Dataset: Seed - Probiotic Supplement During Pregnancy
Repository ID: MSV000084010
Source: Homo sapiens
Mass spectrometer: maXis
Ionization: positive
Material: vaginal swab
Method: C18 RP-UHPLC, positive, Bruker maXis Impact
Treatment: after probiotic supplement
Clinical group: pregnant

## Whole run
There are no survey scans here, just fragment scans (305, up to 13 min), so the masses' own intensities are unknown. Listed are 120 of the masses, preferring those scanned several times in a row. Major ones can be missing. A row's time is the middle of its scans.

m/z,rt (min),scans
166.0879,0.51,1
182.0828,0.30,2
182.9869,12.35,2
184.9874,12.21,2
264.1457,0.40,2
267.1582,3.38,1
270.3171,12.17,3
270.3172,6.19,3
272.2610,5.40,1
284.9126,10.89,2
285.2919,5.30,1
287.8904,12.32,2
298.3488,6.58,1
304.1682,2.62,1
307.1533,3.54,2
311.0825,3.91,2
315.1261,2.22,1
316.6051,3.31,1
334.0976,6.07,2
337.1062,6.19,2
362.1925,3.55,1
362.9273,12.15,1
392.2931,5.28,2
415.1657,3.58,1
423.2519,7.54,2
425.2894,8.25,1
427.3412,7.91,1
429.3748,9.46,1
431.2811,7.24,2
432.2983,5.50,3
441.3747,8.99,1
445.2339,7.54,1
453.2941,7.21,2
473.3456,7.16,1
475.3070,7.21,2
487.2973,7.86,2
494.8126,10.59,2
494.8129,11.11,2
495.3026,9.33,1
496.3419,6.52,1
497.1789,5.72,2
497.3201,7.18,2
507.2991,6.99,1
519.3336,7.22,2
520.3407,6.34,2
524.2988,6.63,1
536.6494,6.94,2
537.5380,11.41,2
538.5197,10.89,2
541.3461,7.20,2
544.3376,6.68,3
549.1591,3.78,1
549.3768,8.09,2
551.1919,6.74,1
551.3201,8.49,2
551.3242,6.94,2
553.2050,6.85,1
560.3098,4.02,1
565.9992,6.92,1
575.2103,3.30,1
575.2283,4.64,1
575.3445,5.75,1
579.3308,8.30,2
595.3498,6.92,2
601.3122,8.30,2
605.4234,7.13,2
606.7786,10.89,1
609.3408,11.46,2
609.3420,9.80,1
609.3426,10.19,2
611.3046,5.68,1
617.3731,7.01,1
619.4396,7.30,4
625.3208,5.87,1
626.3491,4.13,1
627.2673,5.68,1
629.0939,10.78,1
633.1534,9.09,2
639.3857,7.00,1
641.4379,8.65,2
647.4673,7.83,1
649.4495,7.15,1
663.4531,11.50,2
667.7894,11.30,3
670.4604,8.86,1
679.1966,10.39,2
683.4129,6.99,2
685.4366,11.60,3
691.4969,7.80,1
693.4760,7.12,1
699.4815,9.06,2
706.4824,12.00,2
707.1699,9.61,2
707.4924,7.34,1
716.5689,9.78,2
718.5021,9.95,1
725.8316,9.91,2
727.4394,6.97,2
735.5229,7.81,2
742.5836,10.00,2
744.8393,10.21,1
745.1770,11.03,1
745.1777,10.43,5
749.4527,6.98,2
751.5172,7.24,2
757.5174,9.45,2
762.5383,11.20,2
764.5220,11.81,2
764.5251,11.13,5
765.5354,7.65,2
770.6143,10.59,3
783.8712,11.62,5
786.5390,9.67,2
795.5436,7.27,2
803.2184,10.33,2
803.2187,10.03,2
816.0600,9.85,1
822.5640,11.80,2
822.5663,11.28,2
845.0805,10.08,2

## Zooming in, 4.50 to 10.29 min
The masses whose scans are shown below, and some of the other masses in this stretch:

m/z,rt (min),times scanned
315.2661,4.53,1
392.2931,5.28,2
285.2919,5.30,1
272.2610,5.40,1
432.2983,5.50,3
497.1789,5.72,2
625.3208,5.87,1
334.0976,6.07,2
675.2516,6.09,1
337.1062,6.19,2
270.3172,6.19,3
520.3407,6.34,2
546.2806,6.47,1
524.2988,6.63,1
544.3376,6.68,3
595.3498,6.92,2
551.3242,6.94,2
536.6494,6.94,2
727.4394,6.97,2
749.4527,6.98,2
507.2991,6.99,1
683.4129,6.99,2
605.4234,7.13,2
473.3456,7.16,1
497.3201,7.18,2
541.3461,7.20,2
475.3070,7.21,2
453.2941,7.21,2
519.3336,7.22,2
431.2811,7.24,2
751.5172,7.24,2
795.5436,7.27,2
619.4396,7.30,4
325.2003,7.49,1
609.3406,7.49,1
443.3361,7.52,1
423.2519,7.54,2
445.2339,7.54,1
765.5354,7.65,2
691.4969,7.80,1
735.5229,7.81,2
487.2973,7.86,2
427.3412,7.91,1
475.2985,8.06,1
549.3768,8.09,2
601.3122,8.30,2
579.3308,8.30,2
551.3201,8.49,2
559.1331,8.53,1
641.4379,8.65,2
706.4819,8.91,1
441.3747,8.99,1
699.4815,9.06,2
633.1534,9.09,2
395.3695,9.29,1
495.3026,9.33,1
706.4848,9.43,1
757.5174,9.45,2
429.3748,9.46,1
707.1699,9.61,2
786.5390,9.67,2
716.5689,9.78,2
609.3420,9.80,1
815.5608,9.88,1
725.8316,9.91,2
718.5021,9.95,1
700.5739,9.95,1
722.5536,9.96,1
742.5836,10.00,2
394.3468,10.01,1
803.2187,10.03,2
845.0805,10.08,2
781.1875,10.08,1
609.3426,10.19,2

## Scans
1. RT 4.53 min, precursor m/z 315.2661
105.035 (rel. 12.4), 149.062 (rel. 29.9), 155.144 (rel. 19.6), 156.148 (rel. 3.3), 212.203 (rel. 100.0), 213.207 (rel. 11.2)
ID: [M+H]+ of C17H34N2O3; best candidate, uncertain: 2-[3-(decanoylamino)propyl-dimethylazaniumyl]acetate, CCCCCCCCCC(=O)NCCC[N+](C)(C)CC(=O)[O-]. (p = 0.51).
Fragment ions:
105.035: C7H5O+
149.062: C9H9O2+
155.144: C10H19O+
212.203: C13H26NO+
Possible structures for C17H34N2O3 [M+H]+ (probability):
2-[3-(decanoylamino)propyl-dimethylazaniumyl]acetate, CCCCCCCCCC(=O)NCCC[N+](C)(C)CC(=O)[O-]: 0.51
other: 0.49

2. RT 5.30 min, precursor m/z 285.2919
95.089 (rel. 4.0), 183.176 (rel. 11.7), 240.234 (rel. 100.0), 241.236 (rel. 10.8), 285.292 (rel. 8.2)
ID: Likely N-[3-(Dimethylamino)propyl]dodecanamide, CCCCCCCCCCCC(=O)NCCCN(C)C or a close isomer (C17H36N2O, [M+H]+). (p = 0.90). Class: Fatty Acyls.
Fragment ions:
183.176: C12H23O+
240.234: C15H30NO+
285.292: C17H37N2O+ precursor

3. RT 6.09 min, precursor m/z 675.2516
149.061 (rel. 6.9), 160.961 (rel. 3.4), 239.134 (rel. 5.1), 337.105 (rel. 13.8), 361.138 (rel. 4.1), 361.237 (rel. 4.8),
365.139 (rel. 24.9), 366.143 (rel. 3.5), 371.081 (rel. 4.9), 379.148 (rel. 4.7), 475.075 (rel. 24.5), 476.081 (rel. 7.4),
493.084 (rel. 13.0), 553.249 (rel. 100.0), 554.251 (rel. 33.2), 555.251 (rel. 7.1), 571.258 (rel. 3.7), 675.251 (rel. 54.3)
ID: Formula candidates: C25H43N2O19+, score 0.12. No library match.

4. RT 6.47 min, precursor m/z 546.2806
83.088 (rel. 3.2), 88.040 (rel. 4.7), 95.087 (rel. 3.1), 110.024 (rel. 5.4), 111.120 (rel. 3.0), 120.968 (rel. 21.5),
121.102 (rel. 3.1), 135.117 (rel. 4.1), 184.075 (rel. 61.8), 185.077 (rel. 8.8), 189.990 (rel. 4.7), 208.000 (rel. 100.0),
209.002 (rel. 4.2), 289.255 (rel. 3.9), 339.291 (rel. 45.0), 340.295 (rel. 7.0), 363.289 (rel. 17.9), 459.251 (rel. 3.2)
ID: Likely formula C24H46NO9P ([M+Na]+, ion C24H46NNaO9P+). (p = 0.94). Class: Glycerophospholipids.
Fragment ions:
88.040: C3H6NO2+
110.024: C5H4NO2+

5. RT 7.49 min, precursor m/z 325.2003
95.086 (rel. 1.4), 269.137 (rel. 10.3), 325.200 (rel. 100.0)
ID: [M+Na]+ of C16H30O5; best candidate, uncertain: dibutyl 2-butoxybutanedioate, CCCCOC(=O)CC(OCCCC)C(=O)OCCCC. This ion alone may not settle the call. (p = 0.54).
Fragment ions:
95.086: C7H11+
269.137: C12H22NaO5+
325.200: C16H30NaO5+ precursor

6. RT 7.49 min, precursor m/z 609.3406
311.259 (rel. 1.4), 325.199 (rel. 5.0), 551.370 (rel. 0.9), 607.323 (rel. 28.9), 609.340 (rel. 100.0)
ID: Ion formula probably C34H50NaO8+.

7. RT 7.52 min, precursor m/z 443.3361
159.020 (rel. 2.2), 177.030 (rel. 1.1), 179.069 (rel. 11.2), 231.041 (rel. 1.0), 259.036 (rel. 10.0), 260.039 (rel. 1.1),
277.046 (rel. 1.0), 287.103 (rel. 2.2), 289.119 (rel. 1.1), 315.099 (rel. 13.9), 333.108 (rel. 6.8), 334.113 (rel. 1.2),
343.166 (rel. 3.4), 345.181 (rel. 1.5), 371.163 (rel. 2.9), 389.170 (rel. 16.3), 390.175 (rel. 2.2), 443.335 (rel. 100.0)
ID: Ion formula probably C23H48NaO6+. This ion alone may not settle the call.

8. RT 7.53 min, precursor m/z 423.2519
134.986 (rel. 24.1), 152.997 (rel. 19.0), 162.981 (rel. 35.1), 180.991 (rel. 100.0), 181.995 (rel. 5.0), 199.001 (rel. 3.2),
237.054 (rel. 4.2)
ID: [M+H]+ of C20H39O7P; best candidate, uncertain: dibutyl 2-dibutoxyphosphorylbutanedioate, CCCCOC(=O)CC(C(=O)OCCCC)P(=O)(OCCCC)OCCCC. (p = 0.64). Class: Organic phosphonic acids and derivatives.
Fragment ions:
134.986: C3H4O4P+
152.997: C3H6O5P+
162.981: C4H4O5P+
180.991: C4H6O6P+
237.054: C8H14O6P+
Possible structures for C20H39O7P [M+H]+ (probability):
dibutyl 2-dibutoxyphosphorylbutanedioate, CCCCOC(=O)CC(C(=O)OCCCC)P(=O)(OCCCC)OCCCC: 0.64
other: 0.36

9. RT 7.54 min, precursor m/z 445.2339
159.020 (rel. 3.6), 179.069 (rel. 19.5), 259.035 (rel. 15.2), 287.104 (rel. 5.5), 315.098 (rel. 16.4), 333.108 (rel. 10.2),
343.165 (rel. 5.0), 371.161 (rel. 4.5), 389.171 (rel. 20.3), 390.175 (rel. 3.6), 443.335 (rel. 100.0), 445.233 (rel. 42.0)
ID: Appears at about the same time as scan 8, and the two masses fit one molecule, C20H39O7P, as [M+H]+ there and [M+Na]+ here. That would make the ion C20H39NaO7P+.

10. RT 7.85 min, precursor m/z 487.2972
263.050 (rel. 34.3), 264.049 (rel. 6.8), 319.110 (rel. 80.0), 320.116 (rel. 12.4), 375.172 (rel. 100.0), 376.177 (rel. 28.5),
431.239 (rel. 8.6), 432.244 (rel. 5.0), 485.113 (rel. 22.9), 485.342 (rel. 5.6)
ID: [M+H]+ of C29H43O4P; best candidate, uncertain: CC(C)(C)c1cc2c(c(C(C)(C)C)c1)OP(=O)(O)Oc1c(cc(C(C)(C)C)cc1C(C)(C)C)C2. (p = 0.58). Class: Organic phosphoric acids and derivatives.
Fragment ions:
319.110: C17H20O4P+
375.172: C21H28O4P+
431.239: C25H36O4P+
Possible structures for C29H43O4P [M+H]+ (probability):
CC(C)(C)c1cc2c(c(C(C)(C)C)c1)OP(=O)(O)Oc1c(cc(C(C)(C)C)cc1C(C)(C)C)C2: 0.58
other: 0.42

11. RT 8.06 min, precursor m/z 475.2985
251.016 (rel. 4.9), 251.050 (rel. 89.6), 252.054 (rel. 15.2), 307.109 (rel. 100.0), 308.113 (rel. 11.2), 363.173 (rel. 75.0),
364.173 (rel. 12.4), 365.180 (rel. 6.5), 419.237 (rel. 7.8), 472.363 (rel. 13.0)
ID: [M+H]+ of C28H43O4P; best candidate, uncertain: bis(2,4-ditert-butylphenyl) hydrogen phosphate, CC(C)(C)c1ccc(OP(=O)(O)Oc2ccc(C(C)(C)C)cc2C(C)(C)C)c(C(C)(C)C)c1. (p = 0.57). Class: Organic phosphoric acids and derivatives.
Fragment ions:
307.109: C16H20O4P+
363.173: C20H28O4P+
419.237: C24H36O4P+
Possible structures for C28H43O4P [M+H]+ (probability):
bis(2,4-ditert-butylphenyl) hydrogen phosphate, CC(C)(C)c1ccc(OP(=O)(O)Oc2ccc(C(C)(C)C)cc2C(C)(C)C)c(C(C)(C)C)c1: 0.57
other: 0.43

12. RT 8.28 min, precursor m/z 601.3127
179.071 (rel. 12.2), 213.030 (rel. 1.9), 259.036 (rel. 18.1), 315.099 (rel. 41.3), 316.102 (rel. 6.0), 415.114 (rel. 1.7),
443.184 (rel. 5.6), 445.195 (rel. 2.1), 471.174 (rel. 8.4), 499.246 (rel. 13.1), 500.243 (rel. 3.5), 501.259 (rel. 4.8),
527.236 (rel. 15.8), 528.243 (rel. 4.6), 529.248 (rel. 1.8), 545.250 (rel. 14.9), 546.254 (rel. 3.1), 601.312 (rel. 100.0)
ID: Likely formula C28H51O10P ([M+Na]+, ion C28H51NaO10P+). (p = 0.84).
Fragment ions:
213.030: C7H11NaO4P+
415.114: C16H25NaO9P+
443.184: C19H33NaO8P+
445.195: C19H35NaO8P+
471.174: C20H33NaO9P+
527.236: C24H41NaO9P+
545.250: C24H43NaO10P+
601.312: C28H51NaO10P+ precursor

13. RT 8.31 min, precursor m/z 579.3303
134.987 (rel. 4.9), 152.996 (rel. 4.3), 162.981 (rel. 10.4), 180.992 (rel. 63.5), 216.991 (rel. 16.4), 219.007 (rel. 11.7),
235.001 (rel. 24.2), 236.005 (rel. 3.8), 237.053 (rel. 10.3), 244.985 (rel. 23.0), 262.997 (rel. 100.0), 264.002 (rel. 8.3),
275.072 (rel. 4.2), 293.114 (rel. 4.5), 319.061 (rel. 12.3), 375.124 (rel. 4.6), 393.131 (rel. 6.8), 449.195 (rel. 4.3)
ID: Comes out with scan 12, and the two masses fit one molecule, C28H51O10P, as [M+Na]+ there and [M+H]+ here. So this ion is probably C28H52O10P+.
Fragment ions:
134.987: C3H4O4P+
152.996: C3H6O5P+
162.981: C4H4O5P+
180.992: C4H6O6P+
216.991: C7H6O6P+
235.001: C7H8O7P+
237.053: C8H14O6P+
244.985: C8H6O7P+
393.131: C16H26O9P+
449.195: C20H34O9P+
Possible structures for C28H51O10P [M+H]+ (probability):
CCCCOC(=O)CC(C(=O)OCCCC)P(=O)(OCCCC)C(CC(=O)OCCCC)C(=O)OCCCC (in silico): 0.18
other: 0.82

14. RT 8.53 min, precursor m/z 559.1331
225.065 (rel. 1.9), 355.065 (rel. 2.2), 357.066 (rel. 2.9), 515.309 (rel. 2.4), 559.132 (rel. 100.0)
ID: Likely siloxane background ion. A better scan would help confirm this. (p = 0.93)

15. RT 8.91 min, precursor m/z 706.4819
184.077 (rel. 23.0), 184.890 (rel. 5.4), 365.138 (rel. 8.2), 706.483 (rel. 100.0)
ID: Probably PC O-32:7, C40H68NO7P, as [M+H]+. (p = 0.78).
Fragment ions:
184.077: C12H10NO+
706.483: C40H69NO7P+ precursor

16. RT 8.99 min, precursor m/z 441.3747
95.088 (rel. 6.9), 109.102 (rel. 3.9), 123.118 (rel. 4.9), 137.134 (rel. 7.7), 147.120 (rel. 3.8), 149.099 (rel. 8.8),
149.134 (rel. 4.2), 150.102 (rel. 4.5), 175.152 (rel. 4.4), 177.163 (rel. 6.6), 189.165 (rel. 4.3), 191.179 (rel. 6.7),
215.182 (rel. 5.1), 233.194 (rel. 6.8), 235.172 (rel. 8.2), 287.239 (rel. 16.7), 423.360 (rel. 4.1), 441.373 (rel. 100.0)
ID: [M+H]+ of C30H48O2; a weak lead is 11-oxo-alpha-amyrin, CC1CCC2(C)CCC3(C)C(=CC(=O)C4C5(C)CCC(O)C(C)(C)C5CCC43C)C2C1C or something close to it. (p = 0.60). Class: Prenol lipids.
Fragment ions:
109.102: C8H13+
123.118: C9H15+
137.134: C10H17+
149.134: C11H17+
189.165: C14H21+
191.179: C14H23+
215.182: C16H23+
235.172: C15H23O2+
287.239: C20H31O+
423.360: C30H47O+
441.373: C30H49O2+ precursor
Possible structures for C30H48O2 [M+H]+ (probability):
11-oxo-alpha-amyrin, CC1CCC2(C)CCC3(C)C(=CC(=O)C4C5(C)CCC(O)C(C)(C)C5CCC43C)C2C1C: 0.09
11-oxo-beta-amyrin, CC1(C)CCC2(C)CCC3(C)C(=CC(=O)C4C5(C)CCC(O)C(C)(C)C5CCC43C)C2C1: 0.07
other: 0.84

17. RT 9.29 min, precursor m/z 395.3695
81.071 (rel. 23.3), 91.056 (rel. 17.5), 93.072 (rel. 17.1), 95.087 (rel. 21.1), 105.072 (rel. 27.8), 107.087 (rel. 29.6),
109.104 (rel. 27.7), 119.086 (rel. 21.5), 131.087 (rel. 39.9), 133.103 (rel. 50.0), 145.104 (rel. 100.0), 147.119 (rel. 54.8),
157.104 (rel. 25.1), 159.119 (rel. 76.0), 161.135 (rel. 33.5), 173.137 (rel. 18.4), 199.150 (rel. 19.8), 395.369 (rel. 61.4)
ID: Likely formula C29H50O2 ([M+H-2H2O]+, ion C29H47+). (p = 0.89). Class: Steroids and steroid derivatives.
Fragment ions:
81.071: C6H9+
91.056: C7H7+
93.072: C7H9+
95.087: C7H11+
105.072: C8H9+
107.087: C8H11+
109.104: C8H13+
119.086: C9H11+
131.087: C10H11+
133.103: C10H13+
145.104: C11H13+
147.119: C11H15+
157.104: C12H13+
159.119: C12H15+
161.135: C12H17+
199.150: C15H19+
395.369: C29H47+ precursor

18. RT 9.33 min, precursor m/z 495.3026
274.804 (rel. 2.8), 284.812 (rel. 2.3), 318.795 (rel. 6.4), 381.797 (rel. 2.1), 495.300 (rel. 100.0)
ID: Composition C29H45NaO3P+; not identified further. This ion alone may not settle the call.

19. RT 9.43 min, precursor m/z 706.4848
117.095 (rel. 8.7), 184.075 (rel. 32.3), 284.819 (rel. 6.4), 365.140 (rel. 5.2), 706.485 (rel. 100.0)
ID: Probably PC O-32:7, C40H68NO7P, as [M+H]+. (p = 0.78)

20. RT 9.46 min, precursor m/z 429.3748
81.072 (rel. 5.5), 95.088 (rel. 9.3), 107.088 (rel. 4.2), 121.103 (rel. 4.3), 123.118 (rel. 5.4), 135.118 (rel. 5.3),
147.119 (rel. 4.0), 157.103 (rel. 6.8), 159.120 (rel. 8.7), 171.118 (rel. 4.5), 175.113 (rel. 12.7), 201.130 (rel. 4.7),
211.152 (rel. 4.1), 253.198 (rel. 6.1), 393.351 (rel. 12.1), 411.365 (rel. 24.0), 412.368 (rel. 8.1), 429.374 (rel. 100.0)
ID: [M+H]+ of C29H48O2; a weak lead is CCC(CCC(C)C1CCC2C3C(=O)C=C4CC(O)CCC4(C)C3CCC12C)C(C)C or something close to it. (p = 0.51). Class: Steroids and steroid derivatives.
Fragment ions:
81.072: C6H9+
107.088: C8H11+
121.103: C9H13+
123.118: C9H15+
135.118: C10H15+
147.119: C11H15+
157.103: C12H13+
159.120: C12H15+
171.118: C13H15+
175.113: C12H15O+
201.130: C14H17O+
393.351: C29H45+
411.365: C29H47O+
429.374: C29H49O2+ precursor
Possible structures for C29H48O2 [M+H]+ (probability):
CCC(CCC(C)C1CCC2C3C(=O)C=C4CC(O)CCC4(C)C3CCC12C)C(C)C: 0.24
6alpha-hydroxystigmast-4-en-3-one, CCC(CCC(C)C1CCC2C3CC(O)C4=CC(=O)CCC4(C)C3CCC12C)C(C)C: 0.10
CCC(CCC(C)C1CCC2C3C(C=O)=C4CC(O)CCC4(C)C3CCC12C)C(C)C: 0.05
other: 0.61

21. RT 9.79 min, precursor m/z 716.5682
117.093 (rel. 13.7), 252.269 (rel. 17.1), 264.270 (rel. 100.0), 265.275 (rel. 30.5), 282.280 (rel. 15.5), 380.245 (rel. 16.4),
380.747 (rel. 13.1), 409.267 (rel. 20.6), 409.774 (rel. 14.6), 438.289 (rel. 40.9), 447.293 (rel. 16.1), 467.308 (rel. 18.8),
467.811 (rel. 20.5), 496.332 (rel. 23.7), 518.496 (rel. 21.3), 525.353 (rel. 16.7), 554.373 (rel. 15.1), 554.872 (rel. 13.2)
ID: Ion formula probably C40H78NO9+. (p = 0.79).
Fragment ions:
117.093: C6H13O2+
252.269: C17H34N+
264.270: C18H34N+
282.280: C18H36NO+
380.245: C21H34NO5+
518.496: C34H64NO2+

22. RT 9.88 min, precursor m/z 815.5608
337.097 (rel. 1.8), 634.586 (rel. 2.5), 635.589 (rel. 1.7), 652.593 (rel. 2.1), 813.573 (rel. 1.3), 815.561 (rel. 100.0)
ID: Ion formula probably C44H81NO10P+. What was isolated is the M+1 isotope of that ion. (p = 0.57)

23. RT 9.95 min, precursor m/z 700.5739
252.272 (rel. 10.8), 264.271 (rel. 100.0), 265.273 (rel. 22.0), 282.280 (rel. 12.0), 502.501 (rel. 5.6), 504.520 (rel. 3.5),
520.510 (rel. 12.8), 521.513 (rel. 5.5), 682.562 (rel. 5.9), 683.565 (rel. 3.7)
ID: Lipid: HexCer 18:1;O2/16:0 (C40H77NO8, [M+H]+).
Fragment ions:
252.272: C17H34N+
264.271: C18H34N+
282.280: C18H36NO+
502.501: C34H64NO+
520.510: C34H66NO2+
682.562: C40H76NO7+

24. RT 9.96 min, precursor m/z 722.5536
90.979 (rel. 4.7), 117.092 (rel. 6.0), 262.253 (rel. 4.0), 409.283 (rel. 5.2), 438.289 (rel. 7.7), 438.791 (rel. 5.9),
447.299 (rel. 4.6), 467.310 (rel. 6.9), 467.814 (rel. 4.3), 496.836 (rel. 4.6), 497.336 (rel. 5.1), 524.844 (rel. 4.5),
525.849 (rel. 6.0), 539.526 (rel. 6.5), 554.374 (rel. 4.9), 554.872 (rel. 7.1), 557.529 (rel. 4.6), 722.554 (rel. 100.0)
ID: Elutes with scan 23, and the two masses fit one molecule, C40H77NO8, as [M+H]+ there and [M+Na]+ here. Probably HexCer 34:1;O2, C40H77NO8, as [M+Na]+. This ion alone may not settle the call. (p = 0.77).
Fragment ions:
90.979: C3NaO2+
117.092: C6H13O2+
409.283: C20H41O8+
438.289: C22H41NNaO6+
554.374: C28H53NNaO8+

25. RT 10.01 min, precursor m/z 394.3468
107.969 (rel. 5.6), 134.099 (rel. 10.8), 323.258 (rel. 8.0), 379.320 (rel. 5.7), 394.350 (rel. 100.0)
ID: Composition C28H44N+; not identified further. A better scan would help confirm this.

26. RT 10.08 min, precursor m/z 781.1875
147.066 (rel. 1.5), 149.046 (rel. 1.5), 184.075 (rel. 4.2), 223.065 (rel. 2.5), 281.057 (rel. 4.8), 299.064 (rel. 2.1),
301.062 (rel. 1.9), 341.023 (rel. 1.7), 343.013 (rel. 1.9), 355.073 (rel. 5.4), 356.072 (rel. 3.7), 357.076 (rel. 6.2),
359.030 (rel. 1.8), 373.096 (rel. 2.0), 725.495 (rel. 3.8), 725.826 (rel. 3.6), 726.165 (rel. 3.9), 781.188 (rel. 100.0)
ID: Likely siloxane background ion. A better scan would help confirm this. (p = 0.93)

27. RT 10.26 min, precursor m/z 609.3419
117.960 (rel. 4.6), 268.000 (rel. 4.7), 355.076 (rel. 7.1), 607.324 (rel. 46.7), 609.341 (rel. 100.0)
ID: Ion formula probably C34H50NaO8+. A better scan would help confirm this.

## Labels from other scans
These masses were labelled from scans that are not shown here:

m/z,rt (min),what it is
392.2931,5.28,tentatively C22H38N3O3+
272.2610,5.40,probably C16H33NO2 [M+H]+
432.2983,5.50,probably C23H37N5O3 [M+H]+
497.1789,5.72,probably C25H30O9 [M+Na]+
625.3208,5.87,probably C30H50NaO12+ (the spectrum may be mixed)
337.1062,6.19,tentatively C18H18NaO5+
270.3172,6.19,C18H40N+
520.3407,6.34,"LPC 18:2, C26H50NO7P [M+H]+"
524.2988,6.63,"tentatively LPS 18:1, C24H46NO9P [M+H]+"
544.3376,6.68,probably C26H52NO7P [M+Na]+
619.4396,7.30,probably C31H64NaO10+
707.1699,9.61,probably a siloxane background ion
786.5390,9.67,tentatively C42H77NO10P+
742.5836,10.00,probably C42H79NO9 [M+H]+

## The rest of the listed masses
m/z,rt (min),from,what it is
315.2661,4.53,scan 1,"tentatively 2-[3-(decanoylamino)propyl-dimethylazaniumyl]acetate, C17H34N2O3 [M+H]+, usually a lab contaminant"
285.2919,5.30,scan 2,"likely N-[3-(Dimethylamino)propyl]dodecanamide or an isomer, C17H36N2O [M+H]+, usually a lab contaminant"
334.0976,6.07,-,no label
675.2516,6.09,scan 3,no label
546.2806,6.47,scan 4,probably C24H46NO9P [M+Na]+
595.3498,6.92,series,"likely a PEG-type polymer or detergent, one of a series 44.026 Da apart in neutral mass"
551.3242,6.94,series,"likely a PEG-type polymer or detergent, one of a series 44.026 Da apart in neutral mass"
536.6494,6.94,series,"likely a PEG-type polymer or detergent, one of a series 44.026 Da apart in neutral mass"
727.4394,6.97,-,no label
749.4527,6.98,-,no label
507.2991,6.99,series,"likely a PEG-type polymer or detergent, one of a series 44.026 Da apart in neutral mass"
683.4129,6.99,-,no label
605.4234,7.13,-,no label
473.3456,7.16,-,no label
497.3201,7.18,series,"likely a PEG-type polymer or detergent, one of a series 44.026 Da apart in neutral mass"
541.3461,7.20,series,"likely a PEG-type polymer or detergent, one of a series 44.026 Da apart in neutral mass"
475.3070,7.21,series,"likely a PEG-type polymer or detergent, one of a series 44.026 Da apart in neutral mass"
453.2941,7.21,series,"likely a PEG-type polymer or detergent, one of a series 44.026 Da apart in neutral mass"
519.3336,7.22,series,"likely a PEG-type polymer or detergent, one of a series 44.026 Da apart in neutral mass"
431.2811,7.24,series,"likely a PEG-type polymer or detergent, one of a series 44.026 Da apart in neutral mass"
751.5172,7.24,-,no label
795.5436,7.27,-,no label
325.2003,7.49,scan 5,"tentatively dibutyl 2-butoxybutanedioate, C16H30O5 [M+Na]+, usually a lab contaminant"
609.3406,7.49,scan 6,tentatively C34H50NaO8+
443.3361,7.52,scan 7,tentatively C23H48NaO6+
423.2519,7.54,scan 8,"tentatively dibutyl 2-dibutoxyphosphorylbutanedioate, C20H39O7P [M+H]+, usually a lab contaminant"
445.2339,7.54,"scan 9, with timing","probably [M+Na]+ of the molecule that gives 423.2519 (tentatively dibutyl 2-dibutoxyphosphorylbutanedioate), usually a lab contaminant"
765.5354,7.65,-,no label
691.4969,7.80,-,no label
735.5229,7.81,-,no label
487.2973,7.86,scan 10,"tentatively CC(C)(C)c1cc2c(c(C(C)(C)C)c1)OP(=O)(O)Oc1c(cc(C(C)(C)C)cc1C(C)(C)C)C2, C29H43O4P [M+H]+, usually a lab contaminant"
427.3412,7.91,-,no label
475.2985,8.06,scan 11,"tentatively bis(2,4-ditert-butylphenyl) hydrogen phosphate, C28H43O4P [M+H]+, usually a lab contaminant"
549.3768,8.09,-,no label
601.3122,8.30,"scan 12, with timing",probably [M+Na]+ of the molecule that gives 579.3308 (C28H51O10P)
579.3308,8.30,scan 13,probably C28H51O10P [M+H]+
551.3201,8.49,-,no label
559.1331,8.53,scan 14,probably a siloxane background ion
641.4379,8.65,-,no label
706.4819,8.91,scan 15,"likely PC O-32:7, C40H68NO7P [M+H]+"
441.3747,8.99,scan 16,"tentatively 11-oxo-alpha-amyrin or an isomer, C30H48O2 [M+H]+"
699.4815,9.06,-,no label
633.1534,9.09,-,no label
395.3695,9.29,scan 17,probably C29H50O2 [M+H-2H2O]+
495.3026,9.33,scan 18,probably C29H45NaO3P+
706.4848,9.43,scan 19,"likely PC O-32:7, C40H68NO7P [M+H]+"
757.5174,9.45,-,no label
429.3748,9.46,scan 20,"tentatively CCC(CCC(C)C1CCC2C3C(=O)C=C4CC(O)CCC4(C)C3CCC12C)C(C)C or an isomer, C29H48O2 [M+H]+"
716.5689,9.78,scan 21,tentatively C40H78NO9+
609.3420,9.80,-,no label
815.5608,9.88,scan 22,perhaps an isotope peak of C44H81NO10P+
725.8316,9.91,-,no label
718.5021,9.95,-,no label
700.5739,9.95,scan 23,"HexCer 18:1;O2/16:0, C40H77NO8 [M+H]+"
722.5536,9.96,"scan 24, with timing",probably [M+Na]+ of the molecule that gives 700.5739 (HexCer 18:1;O2/16:0)
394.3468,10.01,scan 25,probably C28H44N+
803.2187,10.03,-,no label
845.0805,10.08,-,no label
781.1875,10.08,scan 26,probably a siloxane background ion
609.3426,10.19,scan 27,tentatively C34H50NaO8+

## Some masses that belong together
- At 7.54 min, 2 masses probably come from one molecule, tentatively dibutyl 2-dibutoxyphosphorylbutanedioate (C20H39O7P), usually a lab contaminant: 423.2519 [M+H]+ and 445.2339 [M+Na]+.
- At 8.30 min, 2 masses probably come from one molecule, C28H51O10P: 579.3308 [M+H]+ and 601.3122 [M+Na]+.
- At 9.95 min, 2 masses probably come from one molecule, HexCer 18:1;O2/16:0 (C40H77NO8): 700.5739 [M+H]+ and 722.5536 [M+Na]+.